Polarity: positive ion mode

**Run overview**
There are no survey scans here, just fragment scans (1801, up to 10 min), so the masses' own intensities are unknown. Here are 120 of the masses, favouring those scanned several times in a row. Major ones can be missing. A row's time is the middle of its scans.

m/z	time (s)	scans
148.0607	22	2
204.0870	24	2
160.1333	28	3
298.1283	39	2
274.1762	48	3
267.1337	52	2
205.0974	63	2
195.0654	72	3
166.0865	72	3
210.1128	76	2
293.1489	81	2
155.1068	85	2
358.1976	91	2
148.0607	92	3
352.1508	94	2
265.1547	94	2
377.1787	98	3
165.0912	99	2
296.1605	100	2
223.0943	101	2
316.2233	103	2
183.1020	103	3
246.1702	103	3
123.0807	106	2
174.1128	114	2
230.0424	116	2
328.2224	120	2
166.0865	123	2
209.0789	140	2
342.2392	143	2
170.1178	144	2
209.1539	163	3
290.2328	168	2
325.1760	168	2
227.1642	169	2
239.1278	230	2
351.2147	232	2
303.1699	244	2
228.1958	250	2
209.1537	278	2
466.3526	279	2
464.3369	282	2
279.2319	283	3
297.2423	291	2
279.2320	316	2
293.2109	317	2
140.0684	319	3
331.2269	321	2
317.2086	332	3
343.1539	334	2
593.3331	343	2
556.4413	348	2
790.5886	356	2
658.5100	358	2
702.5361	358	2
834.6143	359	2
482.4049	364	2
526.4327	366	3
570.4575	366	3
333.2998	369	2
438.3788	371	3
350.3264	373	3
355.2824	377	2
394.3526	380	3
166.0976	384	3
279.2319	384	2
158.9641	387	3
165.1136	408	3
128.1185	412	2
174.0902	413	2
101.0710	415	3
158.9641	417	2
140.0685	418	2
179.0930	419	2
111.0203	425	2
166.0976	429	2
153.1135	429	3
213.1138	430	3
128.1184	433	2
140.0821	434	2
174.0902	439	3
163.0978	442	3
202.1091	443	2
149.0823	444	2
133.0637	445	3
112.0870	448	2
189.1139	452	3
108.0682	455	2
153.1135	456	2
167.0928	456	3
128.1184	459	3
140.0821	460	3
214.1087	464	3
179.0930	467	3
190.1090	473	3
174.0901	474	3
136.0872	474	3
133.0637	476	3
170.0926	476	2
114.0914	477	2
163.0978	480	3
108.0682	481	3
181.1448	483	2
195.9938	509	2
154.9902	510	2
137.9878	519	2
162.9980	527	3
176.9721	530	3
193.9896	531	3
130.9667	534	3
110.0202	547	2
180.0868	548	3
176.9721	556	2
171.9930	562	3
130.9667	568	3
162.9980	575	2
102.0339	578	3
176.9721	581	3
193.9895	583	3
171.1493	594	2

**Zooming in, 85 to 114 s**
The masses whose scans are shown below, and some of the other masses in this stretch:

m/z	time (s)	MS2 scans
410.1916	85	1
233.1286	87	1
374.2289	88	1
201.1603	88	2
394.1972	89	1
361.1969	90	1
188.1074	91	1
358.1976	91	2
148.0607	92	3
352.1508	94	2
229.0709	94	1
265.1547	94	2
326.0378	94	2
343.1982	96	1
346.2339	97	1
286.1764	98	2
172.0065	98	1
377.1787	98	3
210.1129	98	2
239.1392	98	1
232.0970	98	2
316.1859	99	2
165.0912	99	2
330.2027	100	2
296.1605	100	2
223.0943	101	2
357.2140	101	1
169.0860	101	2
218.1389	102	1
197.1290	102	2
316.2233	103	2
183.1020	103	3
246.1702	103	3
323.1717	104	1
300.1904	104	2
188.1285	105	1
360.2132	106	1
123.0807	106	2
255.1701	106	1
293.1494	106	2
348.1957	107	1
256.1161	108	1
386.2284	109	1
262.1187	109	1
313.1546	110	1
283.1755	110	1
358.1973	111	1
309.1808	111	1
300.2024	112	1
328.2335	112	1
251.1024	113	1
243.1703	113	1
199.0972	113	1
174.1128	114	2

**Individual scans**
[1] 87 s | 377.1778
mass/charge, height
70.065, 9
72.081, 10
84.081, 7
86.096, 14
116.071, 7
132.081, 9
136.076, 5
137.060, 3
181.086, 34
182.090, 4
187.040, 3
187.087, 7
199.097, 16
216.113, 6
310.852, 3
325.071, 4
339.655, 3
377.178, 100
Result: Fragments with one fitting formula: 136.076 C8H10NO+, 132.081 C9H10N+, 116.071 C5H10NO2+, 86.096 C5H12N+, 84.081 C5H10N+, 72.081 C4H10N+, 70.065 C4H8N+.

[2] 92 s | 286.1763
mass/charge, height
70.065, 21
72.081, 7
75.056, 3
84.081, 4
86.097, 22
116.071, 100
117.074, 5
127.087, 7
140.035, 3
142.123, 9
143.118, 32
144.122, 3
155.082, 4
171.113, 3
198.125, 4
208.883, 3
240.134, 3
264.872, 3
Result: Level 3: related to the [M+H]+ ion of Valylproline, CC(C)C(N)C(=O)N1CCCC1C(=O)O, with +C3H5NO (+71.0371 Da). That gives C13H23N3O4 ([M+H]+). Treat the relationship as a lead only.
Peaks:
m/z 198.125 C9H16N3O2+ (loss of C4H8O2)
m/z 155.082 C7H11N2O2+ (loss of C6H13NO2)
m/z 143.118 C7H15N2O+ (loss of C6H9NO3)
m/z 127.087 C6H11N2O+ (loss of C7H13NO3)
m/z 116.071 C5H10NO2+ (loss of C8H14N2O2)
m/z 86.097 C5H12N+
m/z 84.081 C5H10N+
m/z 72.081 C4H10N+
m/z 70.065 C4H8N+

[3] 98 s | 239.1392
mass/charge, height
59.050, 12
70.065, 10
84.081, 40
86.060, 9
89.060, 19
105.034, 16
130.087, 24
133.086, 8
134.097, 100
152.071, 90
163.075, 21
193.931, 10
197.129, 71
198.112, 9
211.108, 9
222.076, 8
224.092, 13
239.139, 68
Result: Composition C12H19N2O3+; not identified further.
Peaks:
m/z 239.139 precursor
m/z 211.108 C10H15N2O3+ (loss of C2H4)
m/z 198.112 C10H16NO3+ (loss of C2H3N)
m/z 197.129 C10H17N2O2+ (loss of C2H2O)
m/z 163.075 C10H11O2+ (loss of C2H8N2O)
m/z 152.071 C8H10NO2+ (loss of C4H9NO)
m/z 134.097 C9H12N+ (loss of C3H7NO3)
m/z 130.087 C6H12NO2+ (loss of C6H7NO)
m/z 105.034 C7H5O+ (loss of C5H14N2O2)
m/z 86.060 C4H8NO+ (loss of C8H11NO2)
m/z 84.081 C5H10N+ (loss of C7H9NO3)
m/z 70.065 C4H8N+ (loss of C8H11NO3)
m/z 59.050 C3H7O+ (loss of C9H12N2O2)
Candidates for C12H18N2O3 [M+H]+, with the chance of each:
CC(=O)NC(CCCCn1cccc1)C(=O)O (in silico) 0.13
CCCC(=O)NCc1c(O)c(=O)cc(C)n1C 0.05
other 0.82

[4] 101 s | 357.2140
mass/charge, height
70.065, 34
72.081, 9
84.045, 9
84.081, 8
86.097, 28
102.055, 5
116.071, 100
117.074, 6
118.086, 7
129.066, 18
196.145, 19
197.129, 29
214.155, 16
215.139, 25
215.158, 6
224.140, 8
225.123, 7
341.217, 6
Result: Likely formula C16H28N4O5 ([M+H]+, ion C16H29N4O5+).
Peaks:
m/z 225.123 C11H17N2O3+ (loss of C5H12N2O2)
m/z 224.140 C11H18N3O2+ (loss of C5H11NO3)
m/z 215.139 C10H19N2O3+ (loss of C6H10N2O2)
m/z 214.155 C10H20N3O2+ (loss of C6H9NO3)
m/z 197.129 C10H17N2O2+ (loss of C6H12N2O3)
m/z 196.145 C10H18N3O+ (loss of C6H11NO4)
m/z 129.066 C5H9N2O2+
m/z 118.086 C5H12NO2+
m/z 116.071 C5H10NO2+
m/z 102.055 C4H8NO2+
m/z 86.097 C5H12N+
m/z 84.081 C5H10N+
m/z 84.045 C4H6NO+
m/z 72.081 C4H10N+
m/z 70.065 C4H8N+
Candidates for C16H28N4O5 [M+H]+, with the chance of each:
Gln-Ile-Pro, CCC(C)C(NC(=O)C(N)CCC(N)=O)C(=O)N1CCCC1C(=O)O 0.14
Gln-Leu-Pro, CC(C)CC(NC(=O)C(N)CCC(N)=O)C(=O)N1CCCC1C(=O)O 0.08
other 0.78

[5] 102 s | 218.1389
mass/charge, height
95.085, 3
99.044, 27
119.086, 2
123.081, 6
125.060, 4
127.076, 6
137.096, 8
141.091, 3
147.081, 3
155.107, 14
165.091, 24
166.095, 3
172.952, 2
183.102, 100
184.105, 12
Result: Likely formula C10H16O4 ([M+NH4]+, ion C10H20NO4+).
Peaks:
m/z 183.102 C10H15O3+ (loss of H2O + NH3)
m/z 165.091 C10H13O2+ (loss of 2 H2O + NH3)
m/z 155.107 C9H15O2+ (loss of CH5NO2)
m/z 137.096 C9H13O+
m/z 127.076 C7H11O2+ (loss of C3H9NO2)
m/z 123.081 C8H11O+
m/z 99.044 C5H7O2+ (loss of C5H13NO2)
Candidates for C10H16O4 [M+NH4]+, with the chance of each:
6,9-dioxo-decanoic acid, CC(=O)CCC(=O)CCCCC(=O)O 0.18
other 0.82

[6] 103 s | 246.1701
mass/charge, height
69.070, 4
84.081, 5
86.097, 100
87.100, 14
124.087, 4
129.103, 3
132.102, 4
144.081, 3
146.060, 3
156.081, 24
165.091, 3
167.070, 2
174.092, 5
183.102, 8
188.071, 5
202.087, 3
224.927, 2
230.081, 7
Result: Composition C12H24NO4+; not identified further. Class: Carboxylic acids and derivatives.
Peaks:
m/z 183.102 C10H15O3+
m/z 86.097 C5H12N+ (loss of C7H12O4)
m/z 84.081 C5H10N+ (loss of C7H14O4)
m/z 69.070 C5H9+ (loss of C7H15NO4)

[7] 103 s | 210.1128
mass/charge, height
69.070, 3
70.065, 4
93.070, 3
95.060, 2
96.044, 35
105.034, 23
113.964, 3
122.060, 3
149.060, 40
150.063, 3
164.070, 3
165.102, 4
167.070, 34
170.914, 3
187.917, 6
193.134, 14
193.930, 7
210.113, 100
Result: Composition C11H16NO3+; not identified further.
Peaks:
m/z 210.113 precursor
m/z 167.070 C9H11O3+ (loss of C2H5N)
m/z 164.070 C9H10NO2+ (loss of C2H6O)
m/z 149.060 C9H9O2+ (loss of C2H7NO)
m/z 122.060 C7H8NO+ (loss of C4H8O2)
m/z 105.034 C7H5O+ (loss of C4H11NO2)
m/z 96.044 C5H6NO+ (loss of C6H10O2)
m/z 93.070 C7H9+ (loss of C4H7NO3)
m/z 70.065 C4H8N+ (loss of C7H8O3)
m/z 69.070 C5H9+ (loss of C6H7NO3)

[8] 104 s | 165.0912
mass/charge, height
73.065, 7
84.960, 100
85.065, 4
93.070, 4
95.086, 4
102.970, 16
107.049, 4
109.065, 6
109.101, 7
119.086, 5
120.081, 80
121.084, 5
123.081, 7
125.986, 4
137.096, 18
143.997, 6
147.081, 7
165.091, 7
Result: Losses from the precursor: CO to 137.096. Fragments with one fitting formula: 137.096 C9H13O+, 123.081 C8H11O+, 120.081 C8H10N+, 119.086 C9H11+, 109.101 C8H13+, 109.065 C7H9O+, 73.065 C4H9O+.

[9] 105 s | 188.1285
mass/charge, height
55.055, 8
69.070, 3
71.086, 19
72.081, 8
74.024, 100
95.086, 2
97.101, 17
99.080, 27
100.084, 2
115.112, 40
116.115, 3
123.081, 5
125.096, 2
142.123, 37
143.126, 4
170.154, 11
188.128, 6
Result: [M+H]+ of C9H17NO3; best candidate, uncertain: 2-amino-4-oxononanoic acid, CCCCCC(=O)CC(N)C(=O)O. Class: Carboxylic acids and derivatives.
Peaks:
m/z 188.128 precursor
m/z 142.123 C8H16NO+ (loss of CH2O2)
m/z 123.081 C8H11O+
m/z 115.112 C7H15O+ (loss of C2H3NO2)
m/z 99.080 C6H11O+ (loss of C3H7NO2)
m/z 97.101 C7H13+ (loss of C2H5NO3)
m/z 74.024 C2H4NO2+ (loss of C7H14O)
m/z 72.081 C4H10N+ (loss of C5H8O3)
m/z 71.086 C5H11+ (loss of C4H7NO3)
m/z 55.055 C4H7+ (loss of C5H11NO3)
Candidates for C9H17NO3 [M+H]+, with the chance of each:
2-amino-4-oxononanoic acid, CCCCCC(=O)CC(N)C(=O)O 0.70
other 0.30

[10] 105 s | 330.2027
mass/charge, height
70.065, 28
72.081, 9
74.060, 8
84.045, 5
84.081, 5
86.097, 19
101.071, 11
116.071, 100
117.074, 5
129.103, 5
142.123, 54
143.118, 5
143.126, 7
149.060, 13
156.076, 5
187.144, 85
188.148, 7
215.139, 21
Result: Likely formula C15H27N3O5 ([M+H]+, ion C15H28N3O5+).
Peaks:
m/z 215.139 C10H19N2O3+ (loss of C5H9NO2)
m/z 187.144 C9H19N2O2+ (loss of C6H9NO3)
m/z 156.076 C6H10N3O2+ (loss of C9H18O3)
m/z 149.060 C9H9O2+
m/z 143.118 C7H15N2O+ (loss of C8H13NO4)
m/z 142.123 C8H16NO+ (loss of C7H12N2O4)
m/z 129.103 C6H13N2O+
m/z 116.071 C5H10NO2+
m/z 101.071 C4H9N2O+
m/z 86.097 C5H12N+
m/z 84.081 C5H10N+
m/z 84.045 C4H6NO+
m/z 74.060 C3H8NO+
m/z 72.081 C4H10N+
m/z 70.065 C4H8N+
Candidates for C15H27N3O5 [M+H]+, with the chance of each:
Thr-Ile-Pro, CCC(C)C(NC(=O)C(N)C(C)O)C(=O)N1CCCC1C(=O)O 0.17
Thr-Leu-Pro, CC(C)CC(NC(=O)C(N)C(C)O)C(=O)N1CCCC1C(=O)O 0.09
other 0.74

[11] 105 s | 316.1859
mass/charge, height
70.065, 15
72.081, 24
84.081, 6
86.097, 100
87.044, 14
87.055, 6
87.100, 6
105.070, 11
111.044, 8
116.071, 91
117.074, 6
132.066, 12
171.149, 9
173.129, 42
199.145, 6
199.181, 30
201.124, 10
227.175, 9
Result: Likely formula C14H25N3O5 ([M+H]+, ion C14H26N3O5+). Class: Carboxylic acids and derivatives.
Peaks:
m/z 227.175 C12H23N2O2+ (loss of C2H3NO3)
m/z 201.124 C9H17N2O3+ (loss of C5H9NO2)
m/z 199.181 C11H23N2O+ (loss of C3H3NO4)
m/z 199.145 C10H19N2O2+ (loss of C4H7NO3)
m/z 173.129 C8H17N2O2+ (loss of C6H9NO3)
m/z 171.149 C9H19N2O+ (loss of C5H7NO4)
m/z 132.066 C5H10NO3+ (loss of C9H16N2O2)
m/z 116.071 C5H10NO2+
m/z 111.044 C6H7O2+
m/z 105.070 C8H9+
m/z 87.055 C3H7N2O+
m/z 87.044 C4H7O2+
m/z 86.097 C5H12N+
m/z 84.081 C5H10N+
m/z 72.081 C4H10N+
m/z 70.065 C4H8N+
Candidates for C14H25N3O5 [M+H]+, with the chance of each:
Ser-Ile-Pro, CCC(C)C(NC(=O)C(N)CO)C(=O)N1CCCC1C(=O)O 0.17
Ser-Leu-Pro, CC(C)CC(NC(=O)C(N)CO)C(=O)N1CCCC1C(=O)O 0.05
Ile-Ser-Pro, CCC(C)C(N)C(=O)NC(CO)C(=O)N1CCCC1C(=O)O 0.05
other 0.73

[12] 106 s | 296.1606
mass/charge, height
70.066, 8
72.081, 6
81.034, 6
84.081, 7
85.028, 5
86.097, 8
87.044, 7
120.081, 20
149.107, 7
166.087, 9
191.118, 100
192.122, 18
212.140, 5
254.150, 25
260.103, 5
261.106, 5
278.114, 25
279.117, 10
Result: Likely formula C14H18N2O4 ([M+NH4]+, ion C14H22N3O4+).
Peaks:
m/z 254.150 C12H20N3O3+ (loss of C2H2O)
m/z 212.140 C10H18N3O2+ (loss of C4H4O2)
m/z 191.118 C11H15N2O+ (loss of C3H7NO3)
m/z 166.087 C9H12NO2+ (loss of C5H10N2O2)
m/z 149.107 C9H13N2+ (loss of C5H9NO4)
m/z 120.081 C8H10N+ (loss of C6H12N2O4)
m/z 87.044 C4H7O2+
m/z 86.097 C5H12N+
m/z 85.028 C4H5O2+
m/z 84.081 C5H10N+
m/z 81.034 C5H5O+
m/z 72.081 C4H10N+
m/z 70.066 C4H8N+
Candidates for C14H18N2O4 [M+NH4]+, with the chance of each:
2-(2-acetamidopropanoylamino)-3-phenylpropanoic acid, CC(=O)NC(C)C(=O)NC(Cc1ccccc1)C(=O)O 0.10
other 0.90

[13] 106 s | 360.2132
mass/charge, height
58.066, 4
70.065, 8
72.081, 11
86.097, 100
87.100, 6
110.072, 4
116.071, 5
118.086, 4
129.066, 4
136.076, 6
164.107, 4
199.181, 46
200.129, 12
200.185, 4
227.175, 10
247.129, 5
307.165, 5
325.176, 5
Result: [M+H]+ of C16H29N3O6; a weak lead is Leu-Leu-Asp, CC(C)CC(N)C(=O)NC(CC(C)C)C(=O)NC(CC(=O)O)C(=O)O or something close to it.
Peaks:
m/z 325.176 C16H25N2O5+ (loss of H2O + NH3)
m/z 307.165 C16H23N2O4+ (loss of 2 H2O + NH3)
m/z 247.129 C10H19N2O5+ (loss of C6H11NO)
m/z 227.175 C12H23N2O2+ (loss of C4H7NO4)
m/z 200.129 C10H18NO3+ (loss of C6H12N2O3)
m/z 199.181 C11H23N2O+ (loss of C5H7NO5)
m/z 136.076 C8H10NO+
m/z 129.066 C5H9N2O2+
m/z 118.086 C5H12NO2+
m/z 116.071 C5H10NO2+
m/z 86.097 C5H12N+
m/z 72.081 C4H10N+
m/z 70.065 C4H8N+
Candidates for C16H29N3O6 [M+H]+, with the chance of each:
Leu-Leu-Asp, CC(C)CC(N)C(=O)NC(CC(C)C)C(=O)NC(CC(=O)O)C(=O)O 0.30
Leu-Ile-Asp, CCC(C)C(NC(=O)C(N)CC(C)C)C(=O)NC(CC(=O)O)C(=O)O 0.07
Ile-Leu-Asp, CCC(C)C(N)C(=O)NC(CC(C)C)C(=O)NC(CC(=O)O)C(=O)O 0.05
Ile-Ile-Asp, CCC(C)C(N)C(=O)NC(C(=O)NC(CC(=O)O)C(=O)O)C(C)CC 0.05
other 0.53

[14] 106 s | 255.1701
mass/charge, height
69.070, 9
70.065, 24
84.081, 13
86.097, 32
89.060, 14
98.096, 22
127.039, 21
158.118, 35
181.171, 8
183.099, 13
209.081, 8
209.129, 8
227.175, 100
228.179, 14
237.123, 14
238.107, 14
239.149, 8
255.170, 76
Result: Ion formula probably C13H23N2O3+.
Peaks:
m/z 255.170 precursor
m/z 227.175 C12H23N2O2+ (loss of CO)
m/z 209.129 C11H17N2O2+ (loss of C2H6O)
m/z 181.171 C11H21N2+ (loss of C2H2O3)
m/z 158.118 C8H16NO2+ (loss of C5H7NO)
m/z 127.039 C6H7O3+ (loss of C7H16N2)
m/z 98.096 C6H12N+ (loss of C7H11NO3)
m/z 86.097 C5H12N+ (loss of C8H11NO3)
m/z 84.081 C5H10N+ (loss of C8H13NO3)
m/z 70.065 C4H8N+ (loss of C9H15NO3)
m/z 69.070 C5H9+ (loss of C8H14N2O3)

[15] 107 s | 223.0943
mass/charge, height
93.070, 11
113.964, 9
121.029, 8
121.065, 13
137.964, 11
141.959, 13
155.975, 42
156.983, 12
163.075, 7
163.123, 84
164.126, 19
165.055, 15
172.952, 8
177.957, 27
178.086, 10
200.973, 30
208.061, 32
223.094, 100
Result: Comes out with scan 5, and the two masses fit one molecule, C10H16O4, as [M+NH4]+ there and [M+Na]+ here. That would make the ion C10H16NaO4+.

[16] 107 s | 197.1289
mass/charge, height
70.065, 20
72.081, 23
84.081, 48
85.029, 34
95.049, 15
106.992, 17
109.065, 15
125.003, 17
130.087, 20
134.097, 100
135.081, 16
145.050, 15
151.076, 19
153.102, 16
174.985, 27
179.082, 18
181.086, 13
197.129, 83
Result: Candidate ion formulas, none certain: C10H17N2O2+ 0.58. Under C10H17N2O2+: assigned ions: 153.102 C8H13N2O+, 151.076 C9H11O2+, 135.081 C9H11O+, 134.097 C9H12N+, 130.087 C6H12NO2+, 109.065 C7H9O+, 95.049 C6H7O+, 85.029 C4H5O2+, 84.081 C5H10N+, 72.081 C4H10N+, 70.065 C4H8N+.

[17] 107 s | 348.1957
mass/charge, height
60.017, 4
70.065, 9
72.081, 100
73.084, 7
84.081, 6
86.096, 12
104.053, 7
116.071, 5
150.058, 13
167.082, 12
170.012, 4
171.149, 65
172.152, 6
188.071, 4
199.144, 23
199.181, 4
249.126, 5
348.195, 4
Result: [M+H]+ of C15H29N3O4S; a weak lead is Val-Val-Met, CSCCC(NC(=O)C(NC(=O)C(N)C(C)C)C(C)C)C(=O)O or something close to it.
Peaks:
m/z 348.195 precursor
m/z 199.181 C11H23N2O+ (loss of C4H7NO3S)
m/z 199.144 C10H19N2O2+ (loss of C5H11NO2S)
m/z 188.071 C11H10NO2+
m/z 171.149 C9H19N2O+ (loss of C6H11NO3S)
m/z 167.082 C8H11N2O2+
m/z 150.058 C5H12NO2S+ (loss of C10H18N2O2)
m/z 116.071 C5H10NO2+
m/z 104.053 C4H10NS+
m/z 86.096 C5H12N+
m/z 84.081 C5H10N+
m/z 72.081 C4H10N+
m/z 70.065 C4H8N+

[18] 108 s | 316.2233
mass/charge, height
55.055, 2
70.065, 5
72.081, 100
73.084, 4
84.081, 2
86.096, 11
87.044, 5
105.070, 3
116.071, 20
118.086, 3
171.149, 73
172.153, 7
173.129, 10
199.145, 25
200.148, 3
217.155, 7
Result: [M+H]+ of C15H29N3O4; probably CC(C)C(N)C(=O)NC(C(=O)NC(C(=O)O)C(C)C)C(C)C or a near isomer. Class: Polypeptides.
Peaks:
m/z 217.155 C10H21N2O3+ (loss of C5H9NO)
m/z 199.145 C10H19N2O2+ (loss of C5H11NO2)
m/z 173.129 C8H17N2O2+ (loss of C7H13NO2)
m/z 171.149 C9H19N2O+ (loss of C6H11NO3)
m/z 116.071 C5H10NO2+
m/z 87.044 C4H7O2+
m/z 86.096 C5H12N+
m/z 72.081 C4H10N+
m/z 70.065 C4H8N+

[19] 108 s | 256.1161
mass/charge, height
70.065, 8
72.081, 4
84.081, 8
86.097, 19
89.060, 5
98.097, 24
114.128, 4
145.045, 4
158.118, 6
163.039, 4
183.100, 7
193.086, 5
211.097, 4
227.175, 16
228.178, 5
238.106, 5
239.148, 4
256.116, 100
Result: Ion formula probably C10H19NNaO5+. Another ion of the same compound would help confirm this.
Peaks:
m/z 256.116 precursor
m/z 183.100 C8H16NaO3+ (loss of C2H3NO2)
m/z 158.118 C8H16NO2+ (loss of C2H3NaO3)
m/z 114.128 C7H16N+ (loss of C3H3NaO5)
m/z 98.097 C6H12N+ (loss of C4H7NaO5)
m/z 89.060 C4H9O2+ (loss of C6H10NNaO3)
m/z 86.097 C5H12N+ (loss of C5H7NaO5)
m/z 84.081 C5H10N+ (loss of C5H9NaO5)
m/z 72.081 C4H10N+ (loss of C6H9NaO5)
m/z 70.065 C4H8N+ (loss of C6H11NaO5)

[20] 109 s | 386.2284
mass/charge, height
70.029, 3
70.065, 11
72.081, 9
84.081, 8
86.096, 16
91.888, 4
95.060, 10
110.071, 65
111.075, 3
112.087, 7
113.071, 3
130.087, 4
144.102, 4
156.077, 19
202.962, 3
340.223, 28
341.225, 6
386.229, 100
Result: Ion formula probably C18H32N3O6+. Class: Carboxylic acids and derivatives.
Peaks:
m/z 386.229 precursor
m/z 340.223 C17H30N3O4+ (loss of CH2O2)
m/z 156.077 C6H10N3O2+
m/z 144.102 C7H14NO2+
m/z 130.087 C6H12NO2+
m/z 113.071 C5H9N2O+
m/z 112.087 C5H10N3+
m/z 110.071 C5H8N3+
m/z 95.060 C5H7N2+
m/z 86.096 C5H12N+
m/z 84.081 C5H10N+
m/z 72.081 C4H10N+
m/z 70.065 C4H8N+
m/z 70.029 C3H4NO+

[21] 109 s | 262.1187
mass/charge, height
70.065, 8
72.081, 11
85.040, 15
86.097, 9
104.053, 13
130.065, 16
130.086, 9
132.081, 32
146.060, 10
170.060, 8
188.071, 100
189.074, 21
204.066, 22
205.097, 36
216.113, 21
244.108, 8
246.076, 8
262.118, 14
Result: Composition C13H16N3O3+; not identified further. Class: Carboxylic acids and derivatives.
Peaks:
m/z 262.118 precursor
m/z 244.108 C13H14N3O2+ (loss of H2O)
m/z 216.113 C12H14N3O+ (loss of CH2O2)
m/z 205.097 C11H13N2O2+ (loss of C2H3NO)
m/z 204.066 C11H10NO3+ (loss of C2H6N2)
m/z 188.071 C11H10NO2+ (loss of C2H6N2O)
m/z 170.060 C11H8NO+ (loss of C2H8N2O2)
m/z 146.060 C9H8NO+ (loss of C4H8N2O2)
m/z 132.081 C9H10N+ (loss of C4H6N2O3)
m/z 130.086 C6H12NO2+ (loss of C7H4N2O)
m/z 130.065 C9H8N+ (loss of C4H8N2O3)
m/z 86.097 C5H12N+ (loss of C8H4N2O3)
m/z 85.040 C3H5N2O+ (loss of C10H11NO2)
m/z 72.081 C4H10N+ (loss of C9H6N2O3)
m/z 70.065 C4H8N+ (loss of C9H8N2O3)

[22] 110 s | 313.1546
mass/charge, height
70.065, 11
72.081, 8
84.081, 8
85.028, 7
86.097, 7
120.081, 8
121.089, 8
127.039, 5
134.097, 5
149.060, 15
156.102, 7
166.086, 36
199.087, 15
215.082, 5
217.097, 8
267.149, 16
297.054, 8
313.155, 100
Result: Likely formula C18H20N2O3 ([M+H]+, ion C18H21N2O3+).
Peaks:
m/z 313.155 precursor
m/z 267.149 C17H19N2O+ (loss of CH2O2)
m/z 217.097 C12H13N2O2+ (loss of C6H8O)
m/z 215.082 C12H11N2O2+ (loss of C6H10O)
m/z 199.087 C12H11N2O+ (loss of C6H10O2)
m/z 166.086 C9H12NO2+ (loss of C9H9NO)
m/z 156.102 C8H14NO2+ (loss of C10H7NO)
m/z 149.060 C9H9O2+ (loss of C9H12N2O)
m/z 134.097 C9H12N+ (loss of C9H9NO3)
m/z 127.039 C6H7O3+ (loss of C12H14N2)
m/z 121.089 C8H11N+•
m/z 120.081 C8H10N+ (loss of C10H11NO3)
m/z 86.097 C5H12N+
m/z 85.028 C4H5O2+
m/z 84.081 C5H10N+
m/z 72.081 C4H10N+
m/z 70.065 C4H8N+

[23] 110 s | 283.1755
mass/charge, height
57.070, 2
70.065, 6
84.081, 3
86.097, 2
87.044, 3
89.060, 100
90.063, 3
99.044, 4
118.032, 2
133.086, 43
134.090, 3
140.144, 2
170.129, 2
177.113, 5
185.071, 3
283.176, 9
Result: Formula C12H26O7, ion [M+H]+. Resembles Hexaethylene glycol (OCCOCCOCCOCCOCCOCCO) but not peak for peak; possibly an isomer.
Peaks:
m/z 283.176 precursor
m/z 177.113 C8H17O4+ (loss of C4H10O3)
m/z 133.086 C6H13O3+ (loss of C6H14O4)
m/z 89.060 C4H9O2+ (loss of C8H18O5)
m/z 87.044 C4H7O2+

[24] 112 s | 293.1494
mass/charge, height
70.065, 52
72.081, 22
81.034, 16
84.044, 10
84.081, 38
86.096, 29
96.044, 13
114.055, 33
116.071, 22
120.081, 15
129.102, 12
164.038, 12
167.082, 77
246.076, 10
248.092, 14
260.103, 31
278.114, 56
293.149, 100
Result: Ion formula probably C15H21N2O4+.
Peaks:
m/z 293.149 precursor
m/z 248.092 C13H14NO4+ (loss of C2H7N)
m/z 167.082 C8H11N2O2+ (loss of C7H10O2)
m/z 129.102 C6H13N2O+ (loss of C9H8O3)
m/z 120.081 C8H10N+ (loss of C7H11NO4)
m/z 116.071 C5H10NO2+ (loss of C10H11NO2)
m/z 114.055 C5H8NO2+ (loss of C10H13NO2)
m/z 96.044 C5H6NO+ (loss of C10H15NO3)
m/z 86.096 C5H12N+
m/z 84.081 C5H10N+
m/z 84.044 C4H6NO+
m/z 81.034 C5H5O+
m/z 72.081 C4H10N+
m/z 70.065 C4H8N+

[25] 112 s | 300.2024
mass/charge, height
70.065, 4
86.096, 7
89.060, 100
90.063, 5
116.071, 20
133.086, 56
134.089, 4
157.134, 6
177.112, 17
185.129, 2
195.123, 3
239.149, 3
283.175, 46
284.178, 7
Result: Comes out with scan 23, and the two masses fit one molecule, C12H26O7, as [M+H]+ there and [M+NH4]+ here. [M+NH4]+ of C12H26O7: Hexaethylene glycol, OCCOCCOCCOCCOCCOCCO.
Peaks:
m/z 283.175 C12H27O7+ (loss of NH3)
m/z 133.086 C6H13O3+ (*CCOCCOCCO)
m/z 89.060 C4H9O2+ (*CCOCCO)
Candidates for C12H26O7 [M+NH4]+, with the chance of each:
Hexaethylene glycol, OCCOCCOCCOCCOCCOCCO 0.97
other 0.03

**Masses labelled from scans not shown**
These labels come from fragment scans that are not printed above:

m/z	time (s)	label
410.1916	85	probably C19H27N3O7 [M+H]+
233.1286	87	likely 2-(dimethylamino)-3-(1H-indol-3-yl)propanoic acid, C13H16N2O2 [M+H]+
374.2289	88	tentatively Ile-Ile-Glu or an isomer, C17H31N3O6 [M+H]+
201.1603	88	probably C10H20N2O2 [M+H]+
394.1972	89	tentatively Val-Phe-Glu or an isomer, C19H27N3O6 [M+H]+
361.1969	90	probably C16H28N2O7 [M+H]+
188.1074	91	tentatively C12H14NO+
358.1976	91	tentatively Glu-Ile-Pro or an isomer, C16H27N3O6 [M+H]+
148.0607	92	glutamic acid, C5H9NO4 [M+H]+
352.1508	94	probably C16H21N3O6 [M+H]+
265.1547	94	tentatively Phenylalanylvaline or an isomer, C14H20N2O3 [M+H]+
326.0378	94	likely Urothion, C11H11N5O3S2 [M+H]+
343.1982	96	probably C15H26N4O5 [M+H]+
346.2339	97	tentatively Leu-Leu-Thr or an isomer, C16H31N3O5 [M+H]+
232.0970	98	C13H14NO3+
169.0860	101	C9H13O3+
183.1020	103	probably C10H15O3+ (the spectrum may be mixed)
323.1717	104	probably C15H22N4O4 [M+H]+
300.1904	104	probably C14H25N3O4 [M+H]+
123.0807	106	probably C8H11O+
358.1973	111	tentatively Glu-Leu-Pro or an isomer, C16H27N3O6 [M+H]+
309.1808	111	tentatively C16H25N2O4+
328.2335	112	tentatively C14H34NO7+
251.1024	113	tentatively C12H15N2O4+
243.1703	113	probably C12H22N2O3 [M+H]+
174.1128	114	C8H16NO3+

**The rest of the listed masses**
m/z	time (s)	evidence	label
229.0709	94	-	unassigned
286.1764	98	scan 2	probably C13H23N3O4 [M+H]+
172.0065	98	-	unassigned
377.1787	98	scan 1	unassigned
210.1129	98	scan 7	C11H16NO3+
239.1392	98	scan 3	C12H19N2O3+
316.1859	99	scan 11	probably C14H25N3O5 [M+H]+
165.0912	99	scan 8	unassigned
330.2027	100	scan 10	probably C15H27N3O5 [M+H]+
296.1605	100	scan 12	probably C14H18N2O4 [M+NH4]+
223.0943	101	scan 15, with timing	probably [M+Na]+ of the molecule that gives 218.1389 (C10H16O4)
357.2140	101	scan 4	probably C16H28N4O5 [M+H]+
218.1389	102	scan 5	probably C10H16O4 [M+NH4]+
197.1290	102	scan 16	unassigned
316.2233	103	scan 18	likely CC(C)C(N)C(=O)NC(C(=O)NC(C(=O)O)C(C)C)C(C)C or an isomer, C15H29N3O4 [M+H]+
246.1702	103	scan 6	C12H24NO4+
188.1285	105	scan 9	tentatively 2-amino-4-oxononanoic acid, C9H17NO3 [M+H]+
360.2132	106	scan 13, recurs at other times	tentatively Leu-Leu-Asp or an isomer, C16H29N3O6 [M+H]+ (perhaps background, or a peak's tail)
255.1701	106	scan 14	tentatively C13H23N2O3+
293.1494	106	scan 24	tentatively C15H21N2O4+
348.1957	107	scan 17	tentatively Val-Val-Met or an isomer, C15H29N3O4S [M+H]+
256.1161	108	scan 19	tentatively C10H19NNaO5+
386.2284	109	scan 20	tentatively C18H32N3O6+
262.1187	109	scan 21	C13H16N3O3+
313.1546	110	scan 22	probably C18H20N2O3 [M+H]+
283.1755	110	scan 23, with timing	probably [M+H]+ of the molecule that gives 300.2024 (Hexaethylene glycol), usually a lab contaminant
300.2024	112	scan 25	Hexaethylene glycol, C12H26O7 [M+NH4]+, usually a lab contaminant
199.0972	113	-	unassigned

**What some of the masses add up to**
- At 102 s, 2 masses probably come from one molecule, C10H16O4: 218.1389 [M+NH4]+ and 223.0943 [M+Na]+.
- At 112 s, 2 masses probably come from one molecule, Hexaethylene glycol (C12H26O7), usually a lab contaminant: 300.2024 [M+NH4]+ and 283.1755 [M+H]+.